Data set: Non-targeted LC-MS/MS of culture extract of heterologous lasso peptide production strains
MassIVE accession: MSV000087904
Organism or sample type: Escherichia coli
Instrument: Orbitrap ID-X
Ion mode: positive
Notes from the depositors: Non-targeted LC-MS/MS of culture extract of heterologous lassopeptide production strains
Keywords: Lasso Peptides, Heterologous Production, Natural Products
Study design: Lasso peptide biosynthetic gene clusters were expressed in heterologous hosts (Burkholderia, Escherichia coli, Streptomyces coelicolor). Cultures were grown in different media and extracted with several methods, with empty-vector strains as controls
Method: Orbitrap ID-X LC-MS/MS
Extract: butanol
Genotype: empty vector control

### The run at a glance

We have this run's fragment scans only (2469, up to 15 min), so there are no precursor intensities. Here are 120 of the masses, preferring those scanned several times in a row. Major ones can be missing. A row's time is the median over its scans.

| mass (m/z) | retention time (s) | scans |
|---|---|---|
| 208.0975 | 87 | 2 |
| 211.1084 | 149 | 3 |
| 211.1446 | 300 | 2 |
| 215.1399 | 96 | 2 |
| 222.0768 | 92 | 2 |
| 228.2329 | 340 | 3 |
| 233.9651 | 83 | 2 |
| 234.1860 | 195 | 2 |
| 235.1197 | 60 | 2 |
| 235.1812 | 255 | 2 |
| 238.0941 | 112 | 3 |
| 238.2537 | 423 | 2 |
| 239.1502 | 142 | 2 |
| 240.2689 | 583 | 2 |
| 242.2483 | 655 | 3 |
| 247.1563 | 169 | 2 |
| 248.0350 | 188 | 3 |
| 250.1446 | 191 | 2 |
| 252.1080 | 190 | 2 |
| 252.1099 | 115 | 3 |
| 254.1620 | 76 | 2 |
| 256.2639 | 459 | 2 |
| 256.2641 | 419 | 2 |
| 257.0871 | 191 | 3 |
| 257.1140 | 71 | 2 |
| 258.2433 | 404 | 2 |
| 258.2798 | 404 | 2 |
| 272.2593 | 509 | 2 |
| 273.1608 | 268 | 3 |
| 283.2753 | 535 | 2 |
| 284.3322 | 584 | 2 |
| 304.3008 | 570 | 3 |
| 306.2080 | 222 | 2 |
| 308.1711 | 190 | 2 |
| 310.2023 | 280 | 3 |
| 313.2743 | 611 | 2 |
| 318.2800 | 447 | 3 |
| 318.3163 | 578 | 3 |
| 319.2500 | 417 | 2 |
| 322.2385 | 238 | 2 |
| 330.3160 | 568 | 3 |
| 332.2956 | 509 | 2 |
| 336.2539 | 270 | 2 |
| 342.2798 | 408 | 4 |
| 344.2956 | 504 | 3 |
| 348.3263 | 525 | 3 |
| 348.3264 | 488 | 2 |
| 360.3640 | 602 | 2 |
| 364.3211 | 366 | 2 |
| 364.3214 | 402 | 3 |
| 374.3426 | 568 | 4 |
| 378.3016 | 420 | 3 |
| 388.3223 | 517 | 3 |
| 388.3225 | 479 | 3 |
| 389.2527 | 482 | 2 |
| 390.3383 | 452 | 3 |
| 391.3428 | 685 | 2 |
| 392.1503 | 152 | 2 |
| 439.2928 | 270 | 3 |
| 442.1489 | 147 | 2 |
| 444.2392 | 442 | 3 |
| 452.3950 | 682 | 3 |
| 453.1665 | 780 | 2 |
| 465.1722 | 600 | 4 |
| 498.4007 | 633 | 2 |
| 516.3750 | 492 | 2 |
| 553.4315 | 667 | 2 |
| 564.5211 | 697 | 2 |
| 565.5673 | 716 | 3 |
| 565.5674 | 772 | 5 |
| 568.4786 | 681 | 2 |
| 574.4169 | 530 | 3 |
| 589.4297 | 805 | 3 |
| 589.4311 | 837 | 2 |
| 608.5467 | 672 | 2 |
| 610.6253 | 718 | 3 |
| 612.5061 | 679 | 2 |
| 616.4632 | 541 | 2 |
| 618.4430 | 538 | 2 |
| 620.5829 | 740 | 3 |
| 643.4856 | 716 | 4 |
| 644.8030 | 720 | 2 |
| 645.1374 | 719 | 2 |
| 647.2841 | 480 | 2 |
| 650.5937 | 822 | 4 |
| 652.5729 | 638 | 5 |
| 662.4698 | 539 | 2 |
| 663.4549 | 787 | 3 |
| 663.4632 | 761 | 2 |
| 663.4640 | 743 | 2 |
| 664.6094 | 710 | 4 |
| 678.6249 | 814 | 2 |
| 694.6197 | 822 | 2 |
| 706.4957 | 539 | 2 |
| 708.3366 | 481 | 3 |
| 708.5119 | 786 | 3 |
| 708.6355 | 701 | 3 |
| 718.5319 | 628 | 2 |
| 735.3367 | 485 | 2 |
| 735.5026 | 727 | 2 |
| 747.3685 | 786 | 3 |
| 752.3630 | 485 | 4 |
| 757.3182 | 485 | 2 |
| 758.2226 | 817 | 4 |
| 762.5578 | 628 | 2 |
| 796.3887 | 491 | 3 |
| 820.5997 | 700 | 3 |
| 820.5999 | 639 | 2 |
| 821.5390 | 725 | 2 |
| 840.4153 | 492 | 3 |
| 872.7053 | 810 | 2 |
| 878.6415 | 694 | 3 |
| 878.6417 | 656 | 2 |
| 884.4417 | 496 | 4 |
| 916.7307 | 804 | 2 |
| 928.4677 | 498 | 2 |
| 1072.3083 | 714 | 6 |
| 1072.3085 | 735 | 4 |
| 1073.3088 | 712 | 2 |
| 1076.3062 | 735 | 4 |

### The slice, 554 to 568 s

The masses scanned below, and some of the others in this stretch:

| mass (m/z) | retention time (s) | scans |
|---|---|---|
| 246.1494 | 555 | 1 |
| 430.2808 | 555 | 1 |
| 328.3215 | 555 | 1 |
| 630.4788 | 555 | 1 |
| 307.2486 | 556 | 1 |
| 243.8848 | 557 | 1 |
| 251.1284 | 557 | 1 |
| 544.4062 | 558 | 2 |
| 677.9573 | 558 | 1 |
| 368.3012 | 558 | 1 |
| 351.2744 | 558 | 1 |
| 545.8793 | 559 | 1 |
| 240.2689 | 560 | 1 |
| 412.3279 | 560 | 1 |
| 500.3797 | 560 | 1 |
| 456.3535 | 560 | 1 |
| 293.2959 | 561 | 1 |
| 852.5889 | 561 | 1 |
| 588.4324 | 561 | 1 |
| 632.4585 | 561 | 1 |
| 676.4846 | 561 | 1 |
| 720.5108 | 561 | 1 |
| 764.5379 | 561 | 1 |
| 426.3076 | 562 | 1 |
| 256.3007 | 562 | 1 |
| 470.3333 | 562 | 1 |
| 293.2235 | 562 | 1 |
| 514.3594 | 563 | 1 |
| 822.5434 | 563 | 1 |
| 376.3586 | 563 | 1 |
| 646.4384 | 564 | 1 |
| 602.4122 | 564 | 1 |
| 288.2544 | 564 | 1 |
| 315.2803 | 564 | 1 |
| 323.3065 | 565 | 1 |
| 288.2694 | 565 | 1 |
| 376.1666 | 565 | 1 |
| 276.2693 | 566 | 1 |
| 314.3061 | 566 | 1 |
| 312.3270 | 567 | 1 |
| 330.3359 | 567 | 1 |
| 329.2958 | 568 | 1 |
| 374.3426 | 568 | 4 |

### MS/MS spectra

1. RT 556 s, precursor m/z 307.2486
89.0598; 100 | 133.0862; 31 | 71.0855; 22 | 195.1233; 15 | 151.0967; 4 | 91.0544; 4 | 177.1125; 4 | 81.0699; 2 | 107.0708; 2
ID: Likely CCCCCCCCOCCOCCOCCOCCO (C16H34O5, [M+H]+). Estimated probability 0.81.
Assigned peaks: m/z 71.0855 C5H11+ (*CCCCC); m/z 89.0598 C4H9O2+ (*CCOCCO); m/z 133.0862 C6H13O3+ (*CCOCCOCCO); m/z 151.0967 C6H15O4+ (*OCCOCCOCCO); m/z 195.1233 C8H19O5+ (*OCCOCCOCCOCCO)
Possible structures for C16H34O5 [M+H]+ (probability): CCCCCCCCOCCOCCOCCOCCO 0.81; other 0.19

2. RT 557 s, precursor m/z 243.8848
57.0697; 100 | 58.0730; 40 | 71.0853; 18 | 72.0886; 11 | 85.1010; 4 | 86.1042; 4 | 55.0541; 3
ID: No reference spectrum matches. Formula: undetermined.

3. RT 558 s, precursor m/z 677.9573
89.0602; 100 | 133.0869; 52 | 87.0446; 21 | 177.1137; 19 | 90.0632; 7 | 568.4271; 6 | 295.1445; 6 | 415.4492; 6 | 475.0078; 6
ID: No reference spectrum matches. Formula: undetermined. By mass alone: 89.0602 C4H9O2+, 87.0446 C4H7O2+. Often a marker: 89.0602 (polyethylene glycol unit); isomers are possible.

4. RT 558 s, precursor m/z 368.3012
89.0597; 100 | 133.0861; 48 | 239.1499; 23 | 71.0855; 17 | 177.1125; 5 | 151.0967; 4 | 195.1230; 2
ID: Likely 3,6,9,12,15-Pentaoxatricosan-1-ol, CCCCCCCCOCCOCCOCCOCCOCCO (C18H38O6, [M+NH4]+). Estimated probability 0.71. Class: Organooxygen compounds.
Assigned peaks: m/z 71.0855 C5H11+ (*CCCCC); m/z 89.0597 C4H9O2+ (*CCOCCO); m/z 133.0861 C6H13O3+ (*CCOCCOCCO); m/z 177.1125 C8H17O4+ (*CCOCCOCCOCCO)
Possible structures for C18H38O6 [M+NH4]+ (probability): 3,6,9,12,15-Pentaoxatricosan-1-ol, CCCCCCCCOCCOCCOCCOCCOCCO 0.71; other 0.29

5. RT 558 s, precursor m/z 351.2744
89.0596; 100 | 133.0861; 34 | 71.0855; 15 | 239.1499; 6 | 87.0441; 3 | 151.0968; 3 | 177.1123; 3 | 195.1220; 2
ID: Comes out with scan 4, and the two masses fit one molecule, C18H38O6, as [M+NH4]+ there and [M+H]+ here. That would make the ion C18H39O6+.
Assigned peaks: m/z 71.0855 C5H11+; m/z 89.0596 C4H9O2+; m/z 133.0861 C6H13O3+
Possible structures for C18H38O6 [M+H]+ (probability): 3,6,9,12,15-Pentaoxatricosan-1-ol, CCCCCCCCOCCOCCOCCOCCOCCO 0.50; CCCCCC(CC)OCCOCCOCCOCCOCCO 0.04; other 0.46

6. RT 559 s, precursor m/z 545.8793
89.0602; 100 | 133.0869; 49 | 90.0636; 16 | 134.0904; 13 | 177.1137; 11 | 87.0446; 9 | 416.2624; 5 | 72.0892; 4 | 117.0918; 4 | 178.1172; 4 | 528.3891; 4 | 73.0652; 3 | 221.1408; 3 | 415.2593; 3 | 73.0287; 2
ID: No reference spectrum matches. Formula: undetermined. By mass alone: 89.0602 C4H9O2+, 87.0446 C4H7O2+. Often a marker: 89.0602 (polyethylene glycol unit); isomers are possible.

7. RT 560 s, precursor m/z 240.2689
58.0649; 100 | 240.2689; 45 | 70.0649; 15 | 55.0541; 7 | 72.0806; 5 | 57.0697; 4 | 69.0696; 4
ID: The ion is C16H34N+. Estimated probability 1.00.
Assigned peaks: m/z 55.0541 C4H7+; m/z 57.0697 C4H9+; m/z 58.0649 C3H8N+; m/z 70.0649 C4H8N+; m/z 72.0806 C4H10N+; m/z 240.2689 C16H34N+ precursor

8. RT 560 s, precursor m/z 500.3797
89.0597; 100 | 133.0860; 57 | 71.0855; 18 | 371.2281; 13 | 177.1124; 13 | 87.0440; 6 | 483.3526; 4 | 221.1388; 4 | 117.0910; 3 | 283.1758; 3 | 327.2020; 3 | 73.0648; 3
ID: [M+NH4]+ of C24H50O9; best candidate, uncertain: CCCCCCCCOCCOCCOCCOCCOCCOCCOCCOCCO. Estimated probability 0.65. Class: Organooxygen compounds.
Assigned peaks: m/z 71.0855 C5H11+; m/z 87.0440 C4H7O2+; m/z 89.0597 C4H9O2+; m/z 133.0860 C6H13O3+; m/z 177.1124 C8H17O4+; m/z 371.2281 C16H35O9+; m/z 483.3526 C24H51O9+
Possible structures for C24H50O9 [M+NH4]+ (probability): CCCCCCCCOCCOCCOCCOCCOCCOCCOCCOCCO 0.65; other 0.35

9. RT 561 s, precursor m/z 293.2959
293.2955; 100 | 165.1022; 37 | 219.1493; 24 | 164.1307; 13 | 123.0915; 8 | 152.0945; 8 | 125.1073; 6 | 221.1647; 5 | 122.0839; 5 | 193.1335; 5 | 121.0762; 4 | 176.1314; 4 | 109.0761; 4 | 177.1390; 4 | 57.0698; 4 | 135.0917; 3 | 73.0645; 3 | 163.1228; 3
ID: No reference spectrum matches. Formula: undetermined. By mass alone: 125.1073 C7H13N2+, 123.0915 C7H11N2+, 109.0761 C6H9N2+, 73.0645 C4H9O+, 57.0698 C4H9+.

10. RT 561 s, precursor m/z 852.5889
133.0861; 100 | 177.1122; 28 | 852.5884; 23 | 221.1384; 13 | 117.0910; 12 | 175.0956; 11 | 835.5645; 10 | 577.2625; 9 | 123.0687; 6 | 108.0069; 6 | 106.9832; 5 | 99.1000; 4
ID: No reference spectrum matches. Formula: undetermined. By mass alone: 133.0861 C6H13O3+, 117.0910 C6H13O2+. Often a marker: 133.0861 (polyethylene glycol unit); isomers are possible.

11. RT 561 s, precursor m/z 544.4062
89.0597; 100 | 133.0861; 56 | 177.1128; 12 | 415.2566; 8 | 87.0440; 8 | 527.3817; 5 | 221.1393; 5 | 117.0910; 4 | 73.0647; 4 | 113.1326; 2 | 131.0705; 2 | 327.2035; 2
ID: [M+NH4]+ of C26H54O10; best candidate, uncertain: CCCCCCCCOCCOCCOCCOCCOCCOCCOCCOCCOCCO. Estimated probability 0.66. Class: Organooxygen compounds.
Assigned peaks: m/z 87.0440 C4H7O2+; m/z 89.0597 C4H9O2+; m/z 117.0910 C6H13O2+; m/z 133.0861 C6H13O3+; m/z 177.1128 C8H17O4+; m/z 221.1393 C10H21O5+
Possible structures for C26H54O10 [M+NH4]+ (probability): CCCCCCCCOCCOCCOCCOCCOCCOCCOCCOCCOCCO 0.66; CCCCC(CC)COCCOCCOCCOCCOCCOCCOCCOCCOCCO 0.04; other 0.30

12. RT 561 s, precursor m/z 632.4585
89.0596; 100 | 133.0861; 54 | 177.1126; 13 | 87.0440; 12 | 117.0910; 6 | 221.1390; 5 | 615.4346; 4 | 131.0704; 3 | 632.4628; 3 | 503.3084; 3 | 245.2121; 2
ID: [M+NH4]+ of C30H62O12; best candidate, uncertain: CCCCCCCCOCCOCCOCCOCCOCCOCCOCCOCCOCCOCCOCCO. Estimated probability 0.61.
Assigned peaks: m/z 87.0440 C4H7O2+; m/z 89.0596 C4H9O2+; m/z 117.0910 C6H13O2+; m/z 133.0861 C6H13O3+; m/z 177.1126 C8H17O4+; m/z 221.1390 C10H21O5+; m/z 632.4628 C30H66NO12+ precursor
Possible structures for C30H62O12 [M+NH4]+ (probability): CCCCCCCCOCCOCCOCCOCCOCCOCCOCCOCCOCCOCCOCCO 0.61; other 0.39

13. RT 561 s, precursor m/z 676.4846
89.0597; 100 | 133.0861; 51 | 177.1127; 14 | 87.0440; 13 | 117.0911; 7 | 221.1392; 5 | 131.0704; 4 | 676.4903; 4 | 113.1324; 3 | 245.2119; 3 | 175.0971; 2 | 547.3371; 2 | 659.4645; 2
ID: [M+NH4]+ of C32H66O13; best candidate, uncertain: CCCCCCCCOCCOCCOCCOCCOCCOCCOCCOCCOCCOCCOCCOCCO. Estimated probability 0.69.
Assigned peaks: m/z 87.0440 C4H7O2+; m/z 89.0597 C4H9O2+; m/z 117.0911 C6H13O2+; m/z 133.0861 C6H13O3+; m/z 177.1127 C8H17O4+; m/z 221.1392 C10H21O5+; m/z 676.4903 C32H70NO13+ precursor
Possible structures for C32H66O13 [M+NH4]+ (probability): CCCCCCCCOCCOCCOCCOCCOCCOCCOCCOCCOCCOCCOCCOCCO 0.69; other 0.31

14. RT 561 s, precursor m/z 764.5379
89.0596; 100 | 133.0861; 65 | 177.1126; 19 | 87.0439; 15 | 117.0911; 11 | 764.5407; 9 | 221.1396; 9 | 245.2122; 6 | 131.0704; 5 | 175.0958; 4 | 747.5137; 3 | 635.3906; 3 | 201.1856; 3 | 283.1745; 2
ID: Tentative composition C36H78NO15+. Estimated probability 0.65.
Assigned peaks: m/z 87.0439 C4H7O2+; m/z 89.0596 C4H9O2+; m/z 117.0911 C6H13O2+; m/z 131.0704 C6H11O3+; m/z 133.0861 C6H13O3+; m/z 175.0958 C8H15O4+; m/z 177.1126 C8H17O4+; m/z 764.5407 C36H78NO15+ precursor
Possible structures for C36H74O15 [M+NH4]+ (probability): CCCCCCCCOCCOCCOCCOCCOCCOCCOCCOCCOCCOCCOCCOCCOCCOCCO 0.43; other 0.57

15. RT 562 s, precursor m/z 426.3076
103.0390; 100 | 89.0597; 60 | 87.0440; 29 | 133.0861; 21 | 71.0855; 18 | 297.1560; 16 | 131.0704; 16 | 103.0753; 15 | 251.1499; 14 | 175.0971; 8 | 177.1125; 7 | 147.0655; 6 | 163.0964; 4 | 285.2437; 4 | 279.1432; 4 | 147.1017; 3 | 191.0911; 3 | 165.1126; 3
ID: Ion C20H44NO8+, likely [M+NH4]+ of C20H40O8; structure open. Estimated probability 0.99. Class: Carboxylic acids and derivatives.
Assigned peaks: m/z 71.0855 C5H11+; m/z 87.0440 C4H7O2+; m/z 89.0597 C4H9O2+; m/z 103.0390 C4H7O3+; m/z 103.0753 C5H11O2+; m/z 131.0704 C6H11O3+; m/z 133.0861 C6H13O3+; m/z 147.0655 C6H11O4+; m/z 163.0964 C7H15O4+; m/z 175.0971 C8H15O4+; m/z 177.1125 C8H17O4+

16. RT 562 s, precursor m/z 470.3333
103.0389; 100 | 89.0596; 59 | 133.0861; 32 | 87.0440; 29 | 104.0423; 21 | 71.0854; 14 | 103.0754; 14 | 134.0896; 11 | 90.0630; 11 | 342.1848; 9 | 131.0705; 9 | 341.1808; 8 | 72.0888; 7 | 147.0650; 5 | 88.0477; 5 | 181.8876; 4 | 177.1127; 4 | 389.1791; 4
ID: Ion C22H48NO9+, likely [M+NH4]+ of C22H44O9; structure open. Estimated probability 0.97. Class: Carboxylic acids and derivatives.
Assigned peaks: m/z 71.0854 C5H11+; m/z 87.0440 C4H7O2+; m/z 89.0596 C4H9O2+; m/z 103.0389 C4H7O3+; m/z 103.0754 C5H11O2+; m/z 131.0705 C6H11O3+; m/z 133.0861 C6H13O3+; m/z 147.0650 C6H11O4+; m/z 177.1127 C8H17O4+; m/z 341.1808 C14H29O9+

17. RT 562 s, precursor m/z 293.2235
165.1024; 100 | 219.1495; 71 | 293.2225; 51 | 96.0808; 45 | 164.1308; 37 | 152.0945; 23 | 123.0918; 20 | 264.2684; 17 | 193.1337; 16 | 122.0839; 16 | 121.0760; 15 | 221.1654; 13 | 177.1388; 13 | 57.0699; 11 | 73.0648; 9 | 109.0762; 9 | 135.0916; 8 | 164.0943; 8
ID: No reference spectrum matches. Candidate ion formulas, none certain: C17H29N2O2+, score 0.49. By mass alone: 165.1024 C9H13N2O+, 135.0916 C8H11N2+, 123.0918 C7H11N2+, 121.0760 C7H9N2+, 109.0762 C6H9N2+, 96.0808 C6H10N+, 73.0648 C4H9O+, 57.0699 C4H9+.

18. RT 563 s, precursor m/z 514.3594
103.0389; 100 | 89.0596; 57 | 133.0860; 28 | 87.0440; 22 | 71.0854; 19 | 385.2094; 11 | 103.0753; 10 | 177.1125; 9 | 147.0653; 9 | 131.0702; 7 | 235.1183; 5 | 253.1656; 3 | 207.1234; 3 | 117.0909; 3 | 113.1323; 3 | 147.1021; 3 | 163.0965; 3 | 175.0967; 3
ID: [M+NH4]+ of C24H48O10; best candidate, uncertain: CCCCCCCCOCCOCCOCCOCCOCCOCCOCCOCC(=O)O. Estimated probability 0.52. Class: Carboxylic acids and derivatives.
Assigned peaks: m/z 71.0854 C5H11+; m/z 87.0440 C4H7O2+; m/z 89.0596 C4H9O2+; m/z 103.0389 C4H7O3+; m/z 103.0753 C5H11O2+; m/z 131.0702 C6H11O3+; m/z 133.0860 C6H13O3+; m/z 147.0653 C6H11O4+; m/z 177.1125 C8H17O4+; m/z 235.1183 C10H19O6+
Possible structures for C24H48O10 [M+NH4]+ (probability): CCCCCCCCOCCOCCOCCOCCOCCOCCOCCOCC(=O)O 0.52; other 0.48

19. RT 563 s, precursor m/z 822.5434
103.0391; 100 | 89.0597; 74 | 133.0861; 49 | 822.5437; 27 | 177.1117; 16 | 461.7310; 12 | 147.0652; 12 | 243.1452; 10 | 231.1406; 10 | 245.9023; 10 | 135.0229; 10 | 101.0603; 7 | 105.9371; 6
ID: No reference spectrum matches. Formula: undetermined. By mass alone: 147.0652 C6H11O4+, 133.0861 C6H13O3+, 103.0391 C4H7O3+, 101.0603 C5H9O2+, 89.0597 C4H9O2+. Often a marker: 133.0861 (polyethylene glycol unit), 89.0597 (polyethylene glycol unit); isomers are possible.

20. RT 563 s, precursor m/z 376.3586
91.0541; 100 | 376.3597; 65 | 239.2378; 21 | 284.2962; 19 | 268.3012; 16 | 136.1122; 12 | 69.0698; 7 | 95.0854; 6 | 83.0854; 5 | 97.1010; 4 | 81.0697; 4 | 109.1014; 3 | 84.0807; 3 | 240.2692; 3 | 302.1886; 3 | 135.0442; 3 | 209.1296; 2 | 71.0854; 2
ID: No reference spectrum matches. Candidate ion formulas, none certain: C25H46NO+, score 0.36. By mass alone: 136.1122 C9H14N+, 95.0854 C7H11+, 91.0541 C7H7+, 83.0854 C6H11+, 69.0698 C5H9+. Often a marker: 91.0541 (benzyl or tropylium); isomers are possible.

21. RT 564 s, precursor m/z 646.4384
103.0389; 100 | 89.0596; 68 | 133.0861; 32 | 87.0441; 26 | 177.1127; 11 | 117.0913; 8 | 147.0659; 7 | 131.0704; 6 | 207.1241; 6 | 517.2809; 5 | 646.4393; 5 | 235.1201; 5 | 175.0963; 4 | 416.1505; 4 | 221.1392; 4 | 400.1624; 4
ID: Ion C30H64NO13+, likely [M+NH4]+ of C30H60O13; structure open. Estimated probability 0.99. Class: Carboxylic acids and derivatives.
Assigned peaks: m/z 87.0441 C4H7O2+; m/z 89.0596 C4H9O2+; m/z 103.0389 C4H7O3+; m/z 117.0913 C6H13O2+; m/z 131.0704 C6H11O3+; m/z 133.0861 C6H13O3+; m/z 147.0659 C6H11O4+; m/z 177.1127 C8H17O4+; m/z 646.4393 C30H64NO13+ precursor
Possible structures for C30H60O13 [M+NH4]+ (probability): CCCCCCCCOCCOCCOCCOCCOCCOCCOCCOCCOCCOCCOCC(=O)O 0.23; CCCCOCCOCCOCCOCCOCCOCCOCCOCCOCCOCCOCC(=O)OC(C)(C)C 0.22; other 0.55

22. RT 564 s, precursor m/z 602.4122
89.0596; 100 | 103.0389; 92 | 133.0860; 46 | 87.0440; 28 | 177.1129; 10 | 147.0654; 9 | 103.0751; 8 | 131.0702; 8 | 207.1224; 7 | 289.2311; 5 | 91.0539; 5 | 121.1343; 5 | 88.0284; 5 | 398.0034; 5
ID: Ion C28H60NO12+, likely [M+NH4]+ of C28H56O12; structure open. Estimated probability 0.99. Class: Carboxylic acids and derivatives.
Assigned peaks: m/z 87.0440 C4H7O2+; m/z 89.0596 C4H9O2+; m/z 91.0539 C7H7+; m/z 103.0389 C4H7O3+; m/z 103.0751 C5H11O2+; m/z 131.0702 C6H11O3+; m/z 133.0860 C6H13O3+; m/z 147.0654 C6H11O4+; m/z 177.1129 C8H17O4+; m/z 207.1224 C9H19O5+
Possible structures for C28H56O12 [M+NH4]+ (probability): CCCCCCCCOCCOCCOCCOCCOCCOCCOCCOCCOCCOCC(=O)O 0.43; CCCCOCCOCCOCCOCCOCCOCCOCCOCCOCCOCC(=O)OC(C)(C)C 0.08; other 0.49

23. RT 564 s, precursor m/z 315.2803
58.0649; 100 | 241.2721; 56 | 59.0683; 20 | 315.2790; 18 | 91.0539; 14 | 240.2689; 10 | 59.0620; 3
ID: Tentative composition C21H35N2+. Estimated probability 0.57.
Assigned peaks: m/z 58.0649 C3H8N+; m/z 91.0539 C7H7+; m/z 315.2790 C21H35N2+ precursor

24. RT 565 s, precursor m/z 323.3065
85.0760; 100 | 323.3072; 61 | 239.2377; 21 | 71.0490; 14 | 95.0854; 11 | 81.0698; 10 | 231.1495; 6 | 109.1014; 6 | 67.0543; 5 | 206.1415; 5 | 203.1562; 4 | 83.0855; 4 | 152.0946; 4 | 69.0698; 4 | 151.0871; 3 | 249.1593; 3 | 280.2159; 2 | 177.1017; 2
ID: Ion C20H39N2O+, likely [M+H]+ of C20H38N2O; structure open. Estimated probability 0.83.
Assigned peaks: m/z 67.0543 C5H7+; m/z 69.0698 C5H9+; m/z 71.0490 C4H7O+; m/z 81.0698 C6H9+; m/z 83.0855 C6H11+; m/z 85.0760 C4H9N2+; m/z 95.0854 C7H11+; m/z 109.1014 C8H13+; m/z 239.2377 C16H31O+; m/z 323.3072 C20H39N2O+ precursor

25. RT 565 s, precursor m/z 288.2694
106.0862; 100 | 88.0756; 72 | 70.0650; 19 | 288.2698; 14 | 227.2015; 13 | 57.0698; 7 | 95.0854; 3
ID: Tentative composition C20H34N+. Another ion of the same compound would help confirm this. Much of the strong signal is not assigned to this ion.

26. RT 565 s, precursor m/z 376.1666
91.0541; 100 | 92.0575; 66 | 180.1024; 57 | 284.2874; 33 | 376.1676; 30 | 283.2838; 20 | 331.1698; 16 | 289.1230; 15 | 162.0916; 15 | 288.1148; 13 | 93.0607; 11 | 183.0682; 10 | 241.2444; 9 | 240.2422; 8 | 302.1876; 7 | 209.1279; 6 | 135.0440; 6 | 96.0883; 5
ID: Tentative composition C22H22N3O3+. Estimated probability 0.64.
Assigned peaks: m/z 91.0541 C7H7+; m/z 135.0440 C8H7O2+; m/z 162.0916 C10H12NO+; m/z 180.1024 C10H14NO2+; m/z 288.1148 C20H16O2+•; m/z 289.1230 C20H17O2+; m/z 376.1676 C22H22N3O3+ precursor

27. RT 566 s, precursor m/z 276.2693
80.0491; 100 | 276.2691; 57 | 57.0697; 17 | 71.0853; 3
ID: The ion is C19H34N+. Estimated probability 1.00. Class: Pyridines and derivatives.
Assigned peaks: m/z 57.0697 C4H9+; m/z 80.0491 C5H6N+; m/z 276.2691 C19H34N+ precursor

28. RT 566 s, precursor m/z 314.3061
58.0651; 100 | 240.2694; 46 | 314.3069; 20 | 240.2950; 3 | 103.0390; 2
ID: Ion C19H40NO2+, likely [M+H]+ of C19H39NO2; structure open. Estimated probability 0.74.
Assigned peaks: m/z 58.0651 C3H8N+; m/z 240.2694 C16H34N+; m/z 314.3069 C19H40NO2+ precursor

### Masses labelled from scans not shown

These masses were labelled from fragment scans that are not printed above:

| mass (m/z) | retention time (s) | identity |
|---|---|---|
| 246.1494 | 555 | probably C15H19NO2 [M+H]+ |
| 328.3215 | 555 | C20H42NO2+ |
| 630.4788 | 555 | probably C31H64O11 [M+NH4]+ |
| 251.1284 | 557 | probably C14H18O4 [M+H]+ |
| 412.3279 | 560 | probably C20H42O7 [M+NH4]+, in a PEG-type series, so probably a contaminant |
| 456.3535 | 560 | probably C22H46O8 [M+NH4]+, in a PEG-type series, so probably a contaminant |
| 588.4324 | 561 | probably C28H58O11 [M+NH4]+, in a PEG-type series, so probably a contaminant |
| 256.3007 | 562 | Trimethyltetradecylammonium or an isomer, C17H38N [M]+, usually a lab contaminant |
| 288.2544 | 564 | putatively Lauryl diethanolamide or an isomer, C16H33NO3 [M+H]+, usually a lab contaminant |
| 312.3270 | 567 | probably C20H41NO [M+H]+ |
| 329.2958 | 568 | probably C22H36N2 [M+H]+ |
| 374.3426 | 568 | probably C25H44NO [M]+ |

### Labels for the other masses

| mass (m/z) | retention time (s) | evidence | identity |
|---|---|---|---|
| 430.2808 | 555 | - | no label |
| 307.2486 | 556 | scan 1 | likely CCCCCCCCOCCOCCOCCOCCO, C16H34O5 [M+H]+, usually a lab contaminant |
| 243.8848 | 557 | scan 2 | no label |
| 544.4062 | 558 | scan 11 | tentatively CCCCCCCCOCCOCCOCCOCCOCCOCCOCCOCCOCCO, C26H54O10 [M+NH4]+, usually a lab contaminant |
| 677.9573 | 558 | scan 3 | no label |
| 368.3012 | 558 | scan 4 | likely 3,6,9,12,15-Pentaoxatricosan-1-ol, C18H38O6 [M+NH4]+, usually a lab contaminant |
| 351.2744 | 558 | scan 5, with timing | probably [M+H]+ of the molecule that gives 368.3012 (likely 3,6,9,12,15-Pentaoxatricosan-1-ol), usually a lab contaminant |
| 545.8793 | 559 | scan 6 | no label |
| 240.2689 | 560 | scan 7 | C16H34N+ |
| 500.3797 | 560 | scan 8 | tentatively CCCCCCCCOCCOCCOCCOCCOCCOCCOCCOCCO, C24H50O9 [M+NH4]+, usually a lab contaminant |
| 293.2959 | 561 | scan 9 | no label |
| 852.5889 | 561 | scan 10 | no label |
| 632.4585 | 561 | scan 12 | tentatively CCCCCCCCOCCOCCOCCOCCOCCOCCOCCOCCOCCOCCOCCO, C30H62O12 [M+NH4]+, usually a lab contaminant |
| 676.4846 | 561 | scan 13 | tentatively CCCCCCCCOCCOCCOCCOCCOCCOCCOCCOCCOCCOCCOCCOCCO, C32H66O13 [M+NH4]+, usually a lab contaminant |
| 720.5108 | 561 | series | probably an ethoxylated polymer, one of a series 44.026 Da apart in neutral mass |
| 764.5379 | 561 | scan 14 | tentatively C36H78NO15+, in a PEG-type series, so probably a contaminant |
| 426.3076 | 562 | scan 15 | probably C20H40O8 [M+NH4]+ |
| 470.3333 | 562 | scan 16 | probably C22H44O9 [M+NH4]+ |
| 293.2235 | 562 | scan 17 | no label |
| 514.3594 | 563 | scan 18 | tentatively CCCCCCCCOCCOCCOCCOCCOCCOCCOCCOCC(=O)O, C24H48O10 [M+NH4]+, usually a lab contaminant |
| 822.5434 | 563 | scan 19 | no label |
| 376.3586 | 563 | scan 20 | no label |
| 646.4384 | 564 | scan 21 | probably C30H60O13 [M+NH4]+ |
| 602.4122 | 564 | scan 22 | probably C28H56O12 [M+NH4]+ |
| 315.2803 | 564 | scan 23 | tentatively C21H35N2+ |
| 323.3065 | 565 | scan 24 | probably C20H38N2O [M+H]+ |
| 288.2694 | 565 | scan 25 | tentatively C20H34N+ (the spectrum may be mixed) |
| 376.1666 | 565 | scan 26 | tentatively C22H22N3O3+ |
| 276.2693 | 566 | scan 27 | C19H34N+ |
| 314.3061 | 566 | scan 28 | probably C19H39NO2 [M+H]+ |
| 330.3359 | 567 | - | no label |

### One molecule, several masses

- At 558 s, 2 masses probably come from one molecule, likely 3,6,9,12,15-Pentaoxatricosan-1-ol (C18H38O6), usually a lab contaminant: 368.3012 [M+NH4]+ and 351.2744 [M+H]+.